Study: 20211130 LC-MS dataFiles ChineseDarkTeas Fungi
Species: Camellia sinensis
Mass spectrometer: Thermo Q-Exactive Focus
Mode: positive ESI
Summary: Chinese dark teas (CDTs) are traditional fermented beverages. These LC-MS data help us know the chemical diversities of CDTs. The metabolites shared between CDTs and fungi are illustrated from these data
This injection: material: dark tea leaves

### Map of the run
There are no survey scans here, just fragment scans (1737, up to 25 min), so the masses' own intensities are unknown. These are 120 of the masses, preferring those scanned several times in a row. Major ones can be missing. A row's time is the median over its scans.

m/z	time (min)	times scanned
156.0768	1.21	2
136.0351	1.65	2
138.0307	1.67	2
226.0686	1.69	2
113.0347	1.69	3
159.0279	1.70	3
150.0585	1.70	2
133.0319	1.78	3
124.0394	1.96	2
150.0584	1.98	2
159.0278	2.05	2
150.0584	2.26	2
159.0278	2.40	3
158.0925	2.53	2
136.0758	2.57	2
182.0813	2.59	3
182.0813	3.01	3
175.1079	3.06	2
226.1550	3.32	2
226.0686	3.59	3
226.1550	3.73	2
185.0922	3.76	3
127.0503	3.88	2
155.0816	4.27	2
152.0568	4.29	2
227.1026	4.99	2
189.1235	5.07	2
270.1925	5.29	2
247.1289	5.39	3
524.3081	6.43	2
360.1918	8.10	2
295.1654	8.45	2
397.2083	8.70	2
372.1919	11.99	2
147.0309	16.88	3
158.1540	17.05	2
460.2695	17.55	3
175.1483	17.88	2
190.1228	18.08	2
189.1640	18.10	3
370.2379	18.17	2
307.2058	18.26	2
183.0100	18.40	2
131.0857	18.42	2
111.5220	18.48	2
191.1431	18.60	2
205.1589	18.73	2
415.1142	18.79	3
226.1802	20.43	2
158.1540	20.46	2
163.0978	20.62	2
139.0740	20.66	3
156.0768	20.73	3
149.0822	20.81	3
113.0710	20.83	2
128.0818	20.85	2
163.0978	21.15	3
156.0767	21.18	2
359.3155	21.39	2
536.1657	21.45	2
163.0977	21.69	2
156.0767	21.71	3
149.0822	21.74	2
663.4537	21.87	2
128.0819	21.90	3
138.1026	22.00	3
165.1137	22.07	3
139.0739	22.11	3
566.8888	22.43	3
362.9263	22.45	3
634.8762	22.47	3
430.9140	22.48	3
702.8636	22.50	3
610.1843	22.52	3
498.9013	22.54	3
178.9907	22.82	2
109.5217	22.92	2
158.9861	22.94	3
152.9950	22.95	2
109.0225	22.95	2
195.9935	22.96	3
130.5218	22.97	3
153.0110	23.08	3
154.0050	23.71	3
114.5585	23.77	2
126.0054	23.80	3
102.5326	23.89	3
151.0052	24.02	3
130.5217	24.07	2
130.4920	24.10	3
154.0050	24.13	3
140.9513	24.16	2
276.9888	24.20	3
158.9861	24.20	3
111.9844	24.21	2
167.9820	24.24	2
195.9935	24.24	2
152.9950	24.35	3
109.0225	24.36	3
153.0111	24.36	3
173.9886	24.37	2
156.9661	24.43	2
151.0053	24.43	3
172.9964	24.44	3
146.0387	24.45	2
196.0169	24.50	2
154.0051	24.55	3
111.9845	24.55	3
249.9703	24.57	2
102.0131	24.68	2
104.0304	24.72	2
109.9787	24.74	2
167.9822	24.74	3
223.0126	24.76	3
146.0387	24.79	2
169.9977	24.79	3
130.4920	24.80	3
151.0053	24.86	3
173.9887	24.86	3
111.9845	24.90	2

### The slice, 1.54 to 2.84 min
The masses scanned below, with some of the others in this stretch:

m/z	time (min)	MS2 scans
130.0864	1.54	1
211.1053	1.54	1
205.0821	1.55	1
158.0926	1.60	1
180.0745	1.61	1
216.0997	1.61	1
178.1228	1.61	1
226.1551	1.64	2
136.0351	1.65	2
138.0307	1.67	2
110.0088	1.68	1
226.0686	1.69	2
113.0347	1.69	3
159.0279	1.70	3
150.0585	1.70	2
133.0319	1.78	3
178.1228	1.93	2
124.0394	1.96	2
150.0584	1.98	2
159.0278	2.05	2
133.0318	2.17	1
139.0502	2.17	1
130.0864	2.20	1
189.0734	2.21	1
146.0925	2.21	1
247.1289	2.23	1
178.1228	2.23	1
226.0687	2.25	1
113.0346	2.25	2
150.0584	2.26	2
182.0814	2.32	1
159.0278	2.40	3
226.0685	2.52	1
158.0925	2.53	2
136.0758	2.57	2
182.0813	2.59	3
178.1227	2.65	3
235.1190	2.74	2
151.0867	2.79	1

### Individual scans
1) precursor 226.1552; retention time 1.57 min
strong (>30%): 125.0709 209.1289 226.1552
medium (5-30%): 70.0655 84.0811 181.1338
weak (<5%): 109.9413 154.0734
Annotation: Ion C11H20N3O2+, likely [M+H]+ of C11H19N3O2; structure open. Likely class: Carboxylic acids and derivatives.
Fragment ions:
  70.0655: C4H8N+ (loss of C7H12N2O2)
  84.0811: C5H10N+ (loss of C6H10N2O2)
  125.0709: C6H9N2O+ (loss of C5H11NO)
  181.1338: C10H17N2O+ (loss of CH3NO)
  209.1289: C11H17N2O2+ (loss of NH3)
  226.1552: C11H20N3O2+ (precursor)

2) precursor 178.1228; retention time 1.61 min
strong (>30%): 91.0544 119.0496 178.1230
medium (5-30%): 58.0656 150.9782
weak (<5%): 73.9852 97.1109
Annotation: Ion formula C11H16NO+; adduct and structure open.
Ranked candidates for C11H16NO [M]+:
  (3-formylphenyl)methyl-trimethylazanium, C[N+](C)(C)Cc1cccc(C=O)c1: 34%
  (2-formylphenyl)methyl-trimethylazanium, C[N+](C)(C)Cc1ccccc1C=O: 27%
  trimethyl(phenacyl)azanium, C[N+](C)(C)CC(=O)c1ccccc1: 16%
  (4-formylphenyl)methyl-trimethylazanium, C[N+](C)(C)Cc1ccc(C=O)cc1: 4%
  other: 19%
Fragment ions:
  58.0656: C3H8N+ (loss of C8H8O)
  91.0544: C7H7+ (loss of C4H9NO)
  119.0496: C8H7O+ (loss of C3H9N)
  178.1230: C11H16NO+ (precursor)

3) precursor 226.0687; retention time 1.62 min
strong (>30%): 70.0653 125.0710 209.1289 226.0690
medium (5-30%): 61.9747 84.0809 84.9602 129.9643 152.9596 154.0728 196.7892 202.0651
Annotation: Ion formula C8H13NNaO5+; adduct and structure open. Another ion of the same compound would help confirm this.

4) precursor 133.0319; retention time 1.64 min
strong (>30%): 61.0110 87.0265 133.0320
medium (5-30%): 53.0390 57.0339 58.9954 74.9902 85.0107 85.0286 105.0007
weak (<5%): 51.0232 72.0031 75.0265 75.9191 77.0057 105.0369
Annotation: Ion formula C5H9O2S+; adduct and structure open. Likely class: Lactones.
Fragment ions:
  53.0390: C4H5+ (loss of CH4O2S)
  57.0339: C3H5O+ (loss of C2H4OS)
  58.9954: C2H3S+ (loss of C3H6O2)
  61.0110: C2H5S+ (loss of C3H4O2)
  74.9902: C2H3OS+ (loss of C3H6O)
  85.0107: C4H5S+ (loss of CH4O2)
  85.0286: C4H5O2+ (loss of CH4S)
  87.0265: C4H7S+ (loss of CH2O2)
  105.0007: C3H5O2S+ (loss of C2H4)
  133.0320: C5H9O2S+ (precursor)

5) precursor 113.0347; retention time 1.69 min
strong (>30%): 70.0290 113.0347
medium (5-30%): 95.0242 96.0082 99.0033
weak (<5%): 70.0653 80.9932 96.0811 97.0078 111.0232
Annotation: Ion C4H5N2O2+, likely [M+H]+ of C4H4N2O2; structure open. Likely class: Diazines.
Ranked candidates for C4H4N2O2 [M+H]+:
  Uracil, O=c1cc[nH]c(=O)[nH]1: 42%
  other: 58%
Fragment ions:
  70.0290: C3H4NO+ (loss of HNCO)
  95.0242: C4H3N2O+ (loss of H2O)
  96.0082: C4H2NO2+ (loss of NH3)
  113.0347: C4H5N2O2+ (precursor)

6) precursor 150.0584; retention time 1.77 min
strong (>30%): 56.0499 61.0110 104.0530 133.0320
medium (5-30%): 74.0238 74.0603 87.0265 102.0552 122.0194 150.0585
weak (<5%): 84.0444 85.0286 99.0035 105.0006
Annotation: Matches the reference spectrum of Methionine. Formula C5H11NO2S, ion [M+H]+, structure CSCCC(N)C(=O)O. Regioisomers cannot be ruled out by MS2.
Fragment ions:
  56.0499: C3H6N+ (loss of C2H6O2S)
  61.0110: C2H5S+ (loss of C3H7NO2)
  74.0238: C2H4NO2+ (loss of C3H8S)
  74.0603: C3H8NO+ (loss of C2H4OS)
  84.0444: C4H6NO+
  85.0286: C4H5O2+
  87.0265: C4H7S+ (loss of CH5NO2)
  102.0552: C4H8NO2+ (loss of CH4S)
  104.0530: C4H10NS+ (loss of CH2O2)
  133.0320: C5H9O2S+ (loss of NH3)
  150.0585: C5H12NO2S+ (precursor)

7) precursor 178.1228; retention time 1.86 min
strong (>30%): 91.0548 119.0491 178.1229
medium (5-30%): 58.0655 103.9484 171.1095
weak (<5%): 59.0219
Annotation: Ion formula C11H16NO+; adduct and structure open.
Ranked candidates for C11H16NO [M]+:
  (3-formylphenyl)methyl-trimethylazanium, C[N+](C)(C)Cc1cccc(C=O)c1: 34%
  (2-formylphenyl)methyl-trimethylazanium, C[N+](C)(C)Cc1ccccc1C=O: 27%
  trimethyl(phenacyl)azanium, C[N+](C)(C)CC(=O)c1ccccc1: 16%
  (4-formylphenyl)methyl-trimethylazanium, C[N+](C)(C)Cc1ccc(C=O)cc1: 4%
  other: 19%
Fragment ions:
  58.0655: C3H8N+ (loss of C8H8O)
  91.0548: C7H7+ (loss of C4H9NO)
  119.0491: C8H7O+ (loss of C3H9N)
  178.1229: C11H16NO+ (precursor)

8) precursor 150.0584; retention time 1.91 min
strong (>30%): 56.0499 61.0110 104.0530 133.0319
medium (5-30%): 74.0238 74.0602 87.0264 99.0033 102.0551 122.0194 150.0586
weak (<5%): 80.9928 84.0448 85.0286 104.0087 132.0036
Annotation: Methionine, C5H11NO2S, [M+H]+, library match (level 2). SMILES CSCCC(N)C(=O)O.
Fragment ions:
  56.0499: C3H6N+ (loss of C2H6O2S)
  61.0110: C2H5S+ (loss of C3H7NO2)
  74.0238: C2H4NO2+ (loss of C3H8S)
  74.0602: C3H8NO+ (loss of C2H4OS)
  84.0448: C4H6NO+
  85.0286: C4H5O2+
  87.0264: C4H7S+ (loss of CH5NO2)
  102.0551: C4H8NO2+ (loss of CH4S)
  104.0530: C4H10NS+ (loss of CH2O2)
  133.0319: C5H9O2S+ (loss of NH3)
  150.0586: C5H12NO2S+ (precursor)

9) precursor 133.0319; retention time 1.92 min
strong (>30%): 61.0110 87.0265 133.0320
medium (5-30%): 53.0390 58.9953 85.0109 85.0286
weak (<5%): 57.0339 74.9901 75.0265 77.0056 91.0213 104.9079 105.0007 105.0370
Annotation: Appears at about the same time as scan 6, and the two masses fit one molecule, C5H11NO2S, as [M+H]+ there and [M+H-NH3]+ here. The ion is then C5H9O2S+.
Fragment ions:
  53.0390: C4H5+ (loss of CH4O2S)
  57.0339: C3H5O+ (loss of C2H4OS)
  58.9953: C2H3S+ (loss of C3H6O2)
  61.0110: C2H5S+ (loss of C3H4O2)
  75.0265: C3H7S+ (loss of C2H2O2)
  85.0109: C4H5S+ (loss of CH4O2)
  85.0286: C4H5O2+ (loss of CH4S)
  87.0265: C4H7S+ (loss of CH2O2)
  105.0370: C4H9OS+ (loss of CO)
  133.0320: C5H9O2S+ (precursor)

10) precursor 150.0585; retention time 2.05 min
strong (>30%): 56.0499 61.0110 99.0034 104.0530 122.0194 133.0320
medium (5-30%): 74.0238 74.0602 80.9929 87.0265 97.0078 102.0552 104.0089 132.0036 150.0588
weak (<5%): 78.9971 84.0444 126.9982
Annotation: [M+H]+ of C5H11NO2S: Methionine, CSCCC(N)C(=O)O. Likely class: Carboxylic acids and derivatives.
Ranked candidates for C5H11NO2S [M+H]+:
  Methionine, CSCCC(N)C(=O)O: 90%
  other: 10%
Fragment ions:
  56.0499: C3H6N+ (loss of C2H6O2S)
  61.0110: C2H5S+ (loss of C3H7NO2)
  74.0238: C2H4NO2+ (loss of C3H8S)
  74.0602: C3H8NO+ (loss of C2H4OS)
  87.0265: C4H7S+ (loss of CH5NO2)
  102.0552: C4H8NO2+ (loss of CH4S)
  104.0530: C4H10NS+ (loss of CH2O2)
  133.0320: C5H9O2S+ (loss of NH3)
  150.0588: C5H12NO2S+ (precursor)

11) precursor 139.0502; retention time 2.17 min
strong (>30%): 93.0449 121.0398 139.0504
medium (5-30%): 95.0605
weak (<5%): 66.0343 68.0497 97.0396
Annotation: Level 2: Urocanic acid | C6H6N2O2 | [M+H]+ | O=C(O)C=Cc1cnc[nH]1.
Fragment ions:
  66.0343: C4H4N+ (loss of C2H3NO2)
  68.0497: C4H6N+ (loss of C2HNO2)
  93.0449: C5H5N2+ (loss of CH2O2)
  95.0605: C5H7N2+ (loss of CO2)
  97.0396: C4H5N2O+ (loss of C2H2O)
  121.0398: C6H5N2O+ (loss of H2O)
  139.0504: C6H7N2O2+ (precursor)

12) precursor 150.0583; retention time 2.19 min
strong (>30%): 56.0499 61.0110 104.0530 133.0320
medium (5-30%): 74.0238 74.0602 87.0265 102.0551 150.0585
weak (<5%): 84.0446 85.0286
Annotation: Methionine, C5H11NO2S, [M+H]+, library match (level 2). SMILES CSCCC(N)C(=O)O. Compound class: Organic acids and derivatives / Carboxylic acids and derivatives.
Fragment ions:
  56.0499: C3H6N+ (loss of C2H6O2S)
  61.0110: C2H5S+ (loss of C3H7NO2)
  74.0238: C2H4NO2+ (loss of C3H8S)
  74.0602: C3H8NO+ (loss of C2H4OS)
  84.0446: C4H6NO+
  85.0286: C4H5O2+
  87.0265: C4H7S+ (loss of CH5NO2)
  102.0551: C4H8NO2+ (loss of CH4S)
  104.0530: C4H10NS+ (loss of CH2O2)
  133.0320: C5H9O2S+ (loss of NH3)
  150.0585: C5H12NO2S+ (precursor)

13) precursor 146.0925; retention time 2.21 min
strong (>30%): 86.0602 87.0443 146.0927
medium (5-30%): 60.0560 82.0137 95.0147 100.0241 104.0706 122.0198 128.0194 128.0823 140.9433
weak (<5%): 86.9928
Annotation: Ion C5H12N3O2+, likely [M+H]+ of C5H11N3O2; structure open.
Ranked candidates for C5H11N3O2 [M+H]+:
  4-guanidinobutanoic acid, NC(N)=NCCCC(=O)O: 27%
  4-(hydrazinylmethylideneamino)butanoic acid, NN=CNCCCC(=O)O: 21%
  other: 52%
Fragment ions:
  86.0602: C4H8NO+ (loss of CH4N2O)
  87.0443: C4H7O2+ (loss of CH5N3)
  104.0706: C4H10NO2+ (loss of CH2N2)
  128.0823: C5H10N3O+ (loss of H2O)
  146.0927: C5H12N3O2+ (precursor)

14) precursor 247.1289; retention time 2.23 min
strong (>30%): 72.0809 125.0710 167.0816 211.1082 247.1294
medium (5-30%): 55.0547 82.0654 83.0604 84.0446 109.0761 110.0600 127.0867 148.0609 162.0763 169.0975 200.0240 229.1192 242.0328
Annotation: Ion C10H19N2O5+, likely [M+H]+ of C10H18N2O5; structure open. Likely class: Carboxylic acids and derivatives.
Fragment ions:
  55.0547: C4H7+ (loss of C6H12N2O5)
  72.0809: C4H10N+ (loss of C6H9NO5)
  82.0654: C5H8N+ (loss of C5H11NO5)
  83.0604: C4H7N2+ (loss of C6H12O5)
  84.0446: C4H6NO+ (loss of C6H13NO4)
  109.0761: C6H9N2+ (loss of C4H10O5)
  110.0600: C6H8NO+ (loss of C4H11NO4)
  125.0710: C6H9N2O+ (loss of C4H10O4)
  127.0867: C6H11N2O+ (loss of C4H8O4)
  148.0609: C5H10NO4+ (loss of C5H9NO)
  162.0763: C6H12NO4+ (loss of C4H7NO)
  167.0816: C8H11N2O2+
  169.0975: C8H13N2O2+ (loss of C2H6O3)
  211.1082: C10H15N2O3+ (loss of 2 H2O)
  229.1192: C10H17N2O4+ (loss of H2O)
  247.1294: C10H19N2O5+ (precursor)

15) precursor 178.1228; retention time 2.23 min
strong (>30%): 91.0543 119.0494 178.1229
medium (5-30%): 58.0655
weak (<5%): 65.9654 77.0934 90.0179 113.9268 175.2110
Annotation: Ion formula C11H16NO+; adduct and structure open.
Ranked candidates for C11H16NO [M]+:
  (3-formylphenyl)methyl-trimethylazanium, C[N+](C)(C)Cc1cccc(C=O)c1: 34%
  (2-formylphenyl)methyl-trimethylazanium, C[N+](C)(C)Cc1ccccc1C=O: 27%
  trimethyl(phenacyl)azanium, C[N+](C)(C)CC(=O)c1ccccc1: 16%
  (4-formylphenyl)methyl-trimethylazanium, C[N+](C)(C)Cc1ccc(C=O)cc1: 4%
  other: 19%
Fragment ions:
  58.0655: C3H8N+ (loss of C8H8O)
  91.0543: C7H7+ (loss of C4H9NO)
  119.0494: C8H7O+ (loss of C3H9N)
  178.1229: C11H16NO+ (precursor)

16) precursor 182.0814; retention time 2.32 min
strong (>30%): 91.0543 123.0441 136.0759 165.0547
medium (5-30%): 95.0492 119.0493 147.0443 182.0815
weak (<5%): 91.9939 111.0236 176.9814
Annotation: [M+H]+, C9H11NO3, NC(Cc1ccc(O)cc1)C(=O)O, Tyrosine [level 2].
Fragment ions:
  91.0543: C7H7+ (loss of C2H5NO3)
  95.0492: C6H7O+ (loss of C3H5NO2)
  119.0493: C8H7O+ (loss of CH5NO2)
  123.0441: C7H7O2+ (loss of C2H5NO)
  136.0759: C8H10NO+ (loss of CH2O2)
  147.0443: C9H7O2+ (loss of H2O + NH3)
  165.0547: C9H9O3+ (loss of NH3)
  182.0815: C9H12NO3+ (precursor)

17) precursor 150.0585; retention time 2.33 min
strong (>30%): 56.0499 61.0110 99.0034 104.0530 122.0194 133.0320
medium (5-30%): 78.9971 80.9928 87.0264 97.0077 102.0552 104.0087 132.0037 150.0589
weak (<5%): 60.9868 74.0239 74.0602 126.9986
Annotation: Ion formula C5H12NO2S+; adduct and structure open.

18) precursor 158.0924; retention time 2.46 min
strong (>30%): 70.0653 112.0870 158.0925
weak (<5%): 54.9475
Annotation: Ion C6H12N3O2+, likely [M+H]+ of C6H11N3O2; structure open.
Ranked candidates for C6H11N3O2 [M+H]+:
  2-hydrazinylidene-3-propan-2-yliminopropanoic acid, CC(C)N=CC(=NN)C(=O)O: 6%
  2-(1,2-dihydrotriazol-3-yl)butanoic acid, CCC(C(=O)O)N1C=CNN1: 4%
  other: 90%
Fragment ions:
  70.0653: C4H8N+ (loss of C2H4N2O2)
  112.0870: C5H10N3+ (loss of CH2O2)
  158.0925: C6H12N3O2+ (precursor)

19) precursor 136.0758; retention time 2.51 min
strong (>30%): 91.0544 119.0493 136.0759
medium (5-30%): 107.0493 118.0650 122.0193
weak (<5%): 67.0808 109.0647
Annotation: Ion formula C8H10NO+; adduct and structure open. May be an in-source fragment.
Fragment ions:
  91.0544: C7H7+ (loss of CH3NO)
  107.0493: C7H7O+ (loss of CH3N)
  118.0650: C8H8N+ (loss of H2O)
  119.0493: C8H7O+ (loss of NH3)
  136.0759: C8H10NO+ (precursor)

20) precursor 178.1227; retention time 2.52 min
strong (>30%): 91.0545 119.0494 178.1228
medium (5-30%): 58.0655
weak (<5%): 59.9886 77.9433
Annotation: Ion C11H16NO+, likely [M+H]+ of C11H15NO; structure open.
Fragment ions:
  58.0655: C3H8N+ (loss of C8H8O)
  91.0545: C7H7+ (loss of C4H9NO)
  119.0494: C8H7O+ (loss of C3H9N)
  178.1228: C11H16NO+ (precursor)

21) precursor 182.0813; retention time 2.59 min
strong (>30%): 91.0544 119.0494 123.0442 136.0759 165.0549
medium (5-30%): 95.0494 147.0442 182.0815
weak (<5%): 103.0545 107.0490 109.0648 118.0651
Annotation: Level 2: Tyrosine | C9H11NO3 | [M+H]+ | c1cc(O)ccc1CC(N)C(=O)O.
Fragment ions:
  91.0544: C7H7+ (loss of C2H5NO3)
  95.0494: C6H7O+ (loss of C3H5NO2)
  103.0545: C8H7+ (loss of CH5NO3)
  107.0490: C7H7O+ (loss of C2H5NO2)
  109.0648: C7H9O+ (loss of C2H3NO2)
  118.0651: C8H8N+ (loss of CH2O2 + H2O)
  119.0494: C8H7O+ (loss of CH5NO2)
  123.0442: C7H7O2+ (loss of C2H5NO)
  136.0759: C8H10NO+ (loss of CH2O2)
  147.0442: C9H7O2+ (loss of H2O + NH3)
  165.0549: C9H9O3+ (loss of NH3)
  182.0815: C9H12NO3+ (precursor)

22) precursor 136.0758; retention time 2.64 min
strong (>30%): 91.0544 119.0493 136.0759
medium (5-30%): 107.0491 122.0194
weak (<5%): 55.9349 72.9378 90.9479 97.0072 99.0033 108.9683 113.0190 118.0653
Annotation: Ion formula C8H10NO+; adduct and structure open. May be an in-source fragment.
Fragment ions:
  91.0544: C7H7+ (loss of CH3NO)
  107.0491: C7H7O+ (loss of CH3N)
  119.0493: C8H7O+ (loss of NH3)
  136.0759: C8H10NO+ (precursor)

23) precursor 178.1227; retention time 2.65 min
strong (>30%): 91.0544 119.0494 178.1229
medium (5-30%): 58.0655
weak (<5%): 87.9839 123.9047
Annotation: Ion C11H16NO+, likely [M+H]+ of C11H15NO; structure open.
Fragment ions:
  58.0655: C3H8N+ (loss of C8H8O)
  91.0544: C7H7+ (loss of C4H9NO)
  119.0494: C8H7O+ (loss of C3H9N)
  178.1229: C11H16NO+ (precursor)

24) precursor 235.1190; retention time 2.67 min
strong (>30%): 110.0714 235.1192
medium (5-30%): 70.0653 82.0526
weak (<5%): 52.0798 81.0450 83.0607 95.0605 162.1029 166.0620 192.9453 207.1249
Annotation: [M+H]+, C11H14N4O2, O=C1NC(Cc2cnc[nH]2)C(=O)N2CCCC12, Cyclo(his-pro) [level 2] Isomers are not excluded. Compound class: Organic acids and derivatives / Carboxylic acids and derivatives.
Fragment ions:
  70.0653: C4H8N+ (loss of C7H7N3O2)
  81.0450: C4H5N2+ (loss of C7H10N2O2)
  83.0607: C4H7N2+ (loss of C7H8N2O2)
  95.0605: C5H7N2+ (loss of C6H8N2O2)
  110.0714: C5H8N3+ (loss of C6H7NO2)
  162.1029: C9H12N3+ (loss of C2H3NO2)
  166.0620: C7H8N3O2+ (loss of C4H7N)
  207.1249: C10H15N4O+ (loss of CO)
  235.1192: C11H15N4O2+ (precursor)

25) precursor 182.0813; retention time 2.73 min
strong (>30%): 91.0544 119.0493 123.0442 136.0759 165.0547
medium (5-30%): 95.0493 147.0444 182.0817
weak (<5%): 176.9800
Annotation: [M+H]+, C9H11NO3, NC(Cc1ccc(O)cc1)C(=O)O, Tyrosine [level 2] No standard was run, so an isomer is possible.
Fragment ions:
  91.0544: C7H7+ (loss of C2H5NO3)
  95.0493: C6H7O+ (loss of C3H5NO2)
  119.0493: C8H7O+ (loss of CH5NO2)
  123.0442: C7H7O2+ (loss of C2H5NO)
  136.0759: C8H10NO+ (loss of CH2O2)
  147.0444: C9H7O2+ (loss of H2O + NH3)
  165.0547: C9H9O3+ (loss of NH3)
  182.0817: C9H12NO3+ (precursor)

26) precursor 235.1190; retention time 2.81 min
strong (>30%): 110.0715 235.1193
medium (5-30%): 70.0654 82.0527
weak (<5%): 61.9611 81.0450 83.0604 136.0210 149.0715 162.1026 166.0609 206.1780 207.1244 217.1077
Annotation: Putatively Cyclo(his-pro) (C11H14N4O2, [M+H]+): O=C1NC(Cc2cnc[nH]2)C(=O)N2CCCC12 Isomers are not excluded. Compound class: Carboxylic acids and derivatives.
Fragment ions:
  70.0654: C4H8N+ (loss of C7H7N3O2)
  81.0450: C4H5N2+ (loss of C7H10N2O2)
  83.0604: C4H7N2+ (loss of C7H8N2O2)
  110.0715: C5H8N3+ (loss of C6H7NO2)
  149.0715: C8H9N2O+ (loss of C3H6N2O)
  162.1026: C9H12N3+ (loss of C2H3NO2)
  166.0609: C7H8N3O2+ (loss of C4H7N)
  207.1244: C10H15N4O+ (loss of CO)
  235.1193: C11H15N4O2+ (precursor)

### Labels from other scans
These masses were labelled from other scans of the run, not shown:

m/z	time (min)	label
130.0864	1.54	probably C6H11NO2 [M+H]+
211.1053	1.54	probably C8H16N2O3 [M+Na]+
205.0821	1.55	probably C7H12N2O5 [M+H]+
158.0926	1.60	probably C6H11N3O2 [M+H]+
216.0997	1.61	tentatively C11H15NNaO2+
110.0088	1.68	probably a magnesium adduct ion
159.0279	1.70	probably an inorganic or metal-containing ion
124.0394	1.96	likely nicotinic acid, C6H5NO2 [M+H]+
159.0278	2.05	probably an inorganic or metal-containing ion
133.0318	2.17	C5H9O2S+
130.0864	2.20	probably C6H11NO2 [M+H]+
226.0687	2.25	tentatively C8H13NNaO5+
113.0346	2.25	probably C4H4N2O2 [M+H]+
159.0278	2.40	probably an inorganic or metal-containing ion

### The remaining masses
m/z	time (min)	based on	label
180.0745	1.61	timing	probably [M+Na]+ of the molecule that gives 158.0926 (C6H11N3O2)
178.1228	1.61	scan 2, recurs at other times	C11H16NO+ (perhaps background, or a peak's tail)
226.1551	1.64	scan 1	probably C11H19N3O2 [M+H]+
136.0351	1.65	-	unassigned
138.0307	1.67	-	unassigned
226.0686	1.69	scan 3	probably C8H13NNaO5+
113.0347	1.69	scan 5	probably C4H4N2O2 [M+H]+
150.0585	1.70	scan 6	putatively Methionine, C5H11NO2S [M+H]+
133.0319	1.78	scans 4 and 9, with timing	probably [M+H-NH3]+ of the molecule that gives 150.0585 (putatively Methionine)
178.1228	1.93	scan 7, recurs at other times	C11H16NO+ (perhaps background, or a peak's tail)
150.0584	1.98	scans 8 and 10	putatively Methionine, C5H11NO2S [M+H]+
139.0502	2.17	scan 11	putatively Urocanic acid, C6H6N2O2 [M+H]+
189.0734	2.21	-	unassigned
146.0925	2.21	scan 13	probably C5H11N3O2 [M+H]+
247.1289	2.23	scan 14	probably C10H18N2O5 [M+H]+
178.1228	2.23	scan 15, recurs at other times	C11H16NO+ (perhaps background, or a peak's tail)
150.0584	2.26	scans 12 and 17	putatively Methionine, C5H11NO2S [M+H]+
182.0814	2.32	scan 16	putatively Tyrosine, C9H11NO3 [M+H]+
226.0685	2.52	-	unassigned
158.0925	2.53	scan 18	probably C6H11N3O2 [M+H]+
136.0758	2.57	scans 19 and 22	C8H10NO+
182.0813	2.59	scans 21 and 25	putatively Tyrosine, C9H11NO3 [M+H]+
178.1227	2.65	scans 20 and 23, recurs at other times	probably C11H15NO [M+H]+ (perhaps background, or a peak's tail)
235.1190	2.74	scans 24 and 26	putatively Cyclo(his-pro), C11H14N4O2 [M+H]+
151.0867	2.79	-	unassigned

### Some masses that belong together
- At 1.60 min, 2 masses probably come from one molecule, C6H11N3O2: 158.0926 [M+H]+ and 180.0745 [M+Na]+.
- At 1.70 min, 2 masses probably come from one molecule, putatively Methionine (C5H11NO2S): 150.0585 [M+H]+ and 133.0319 [M+H-NH3]+.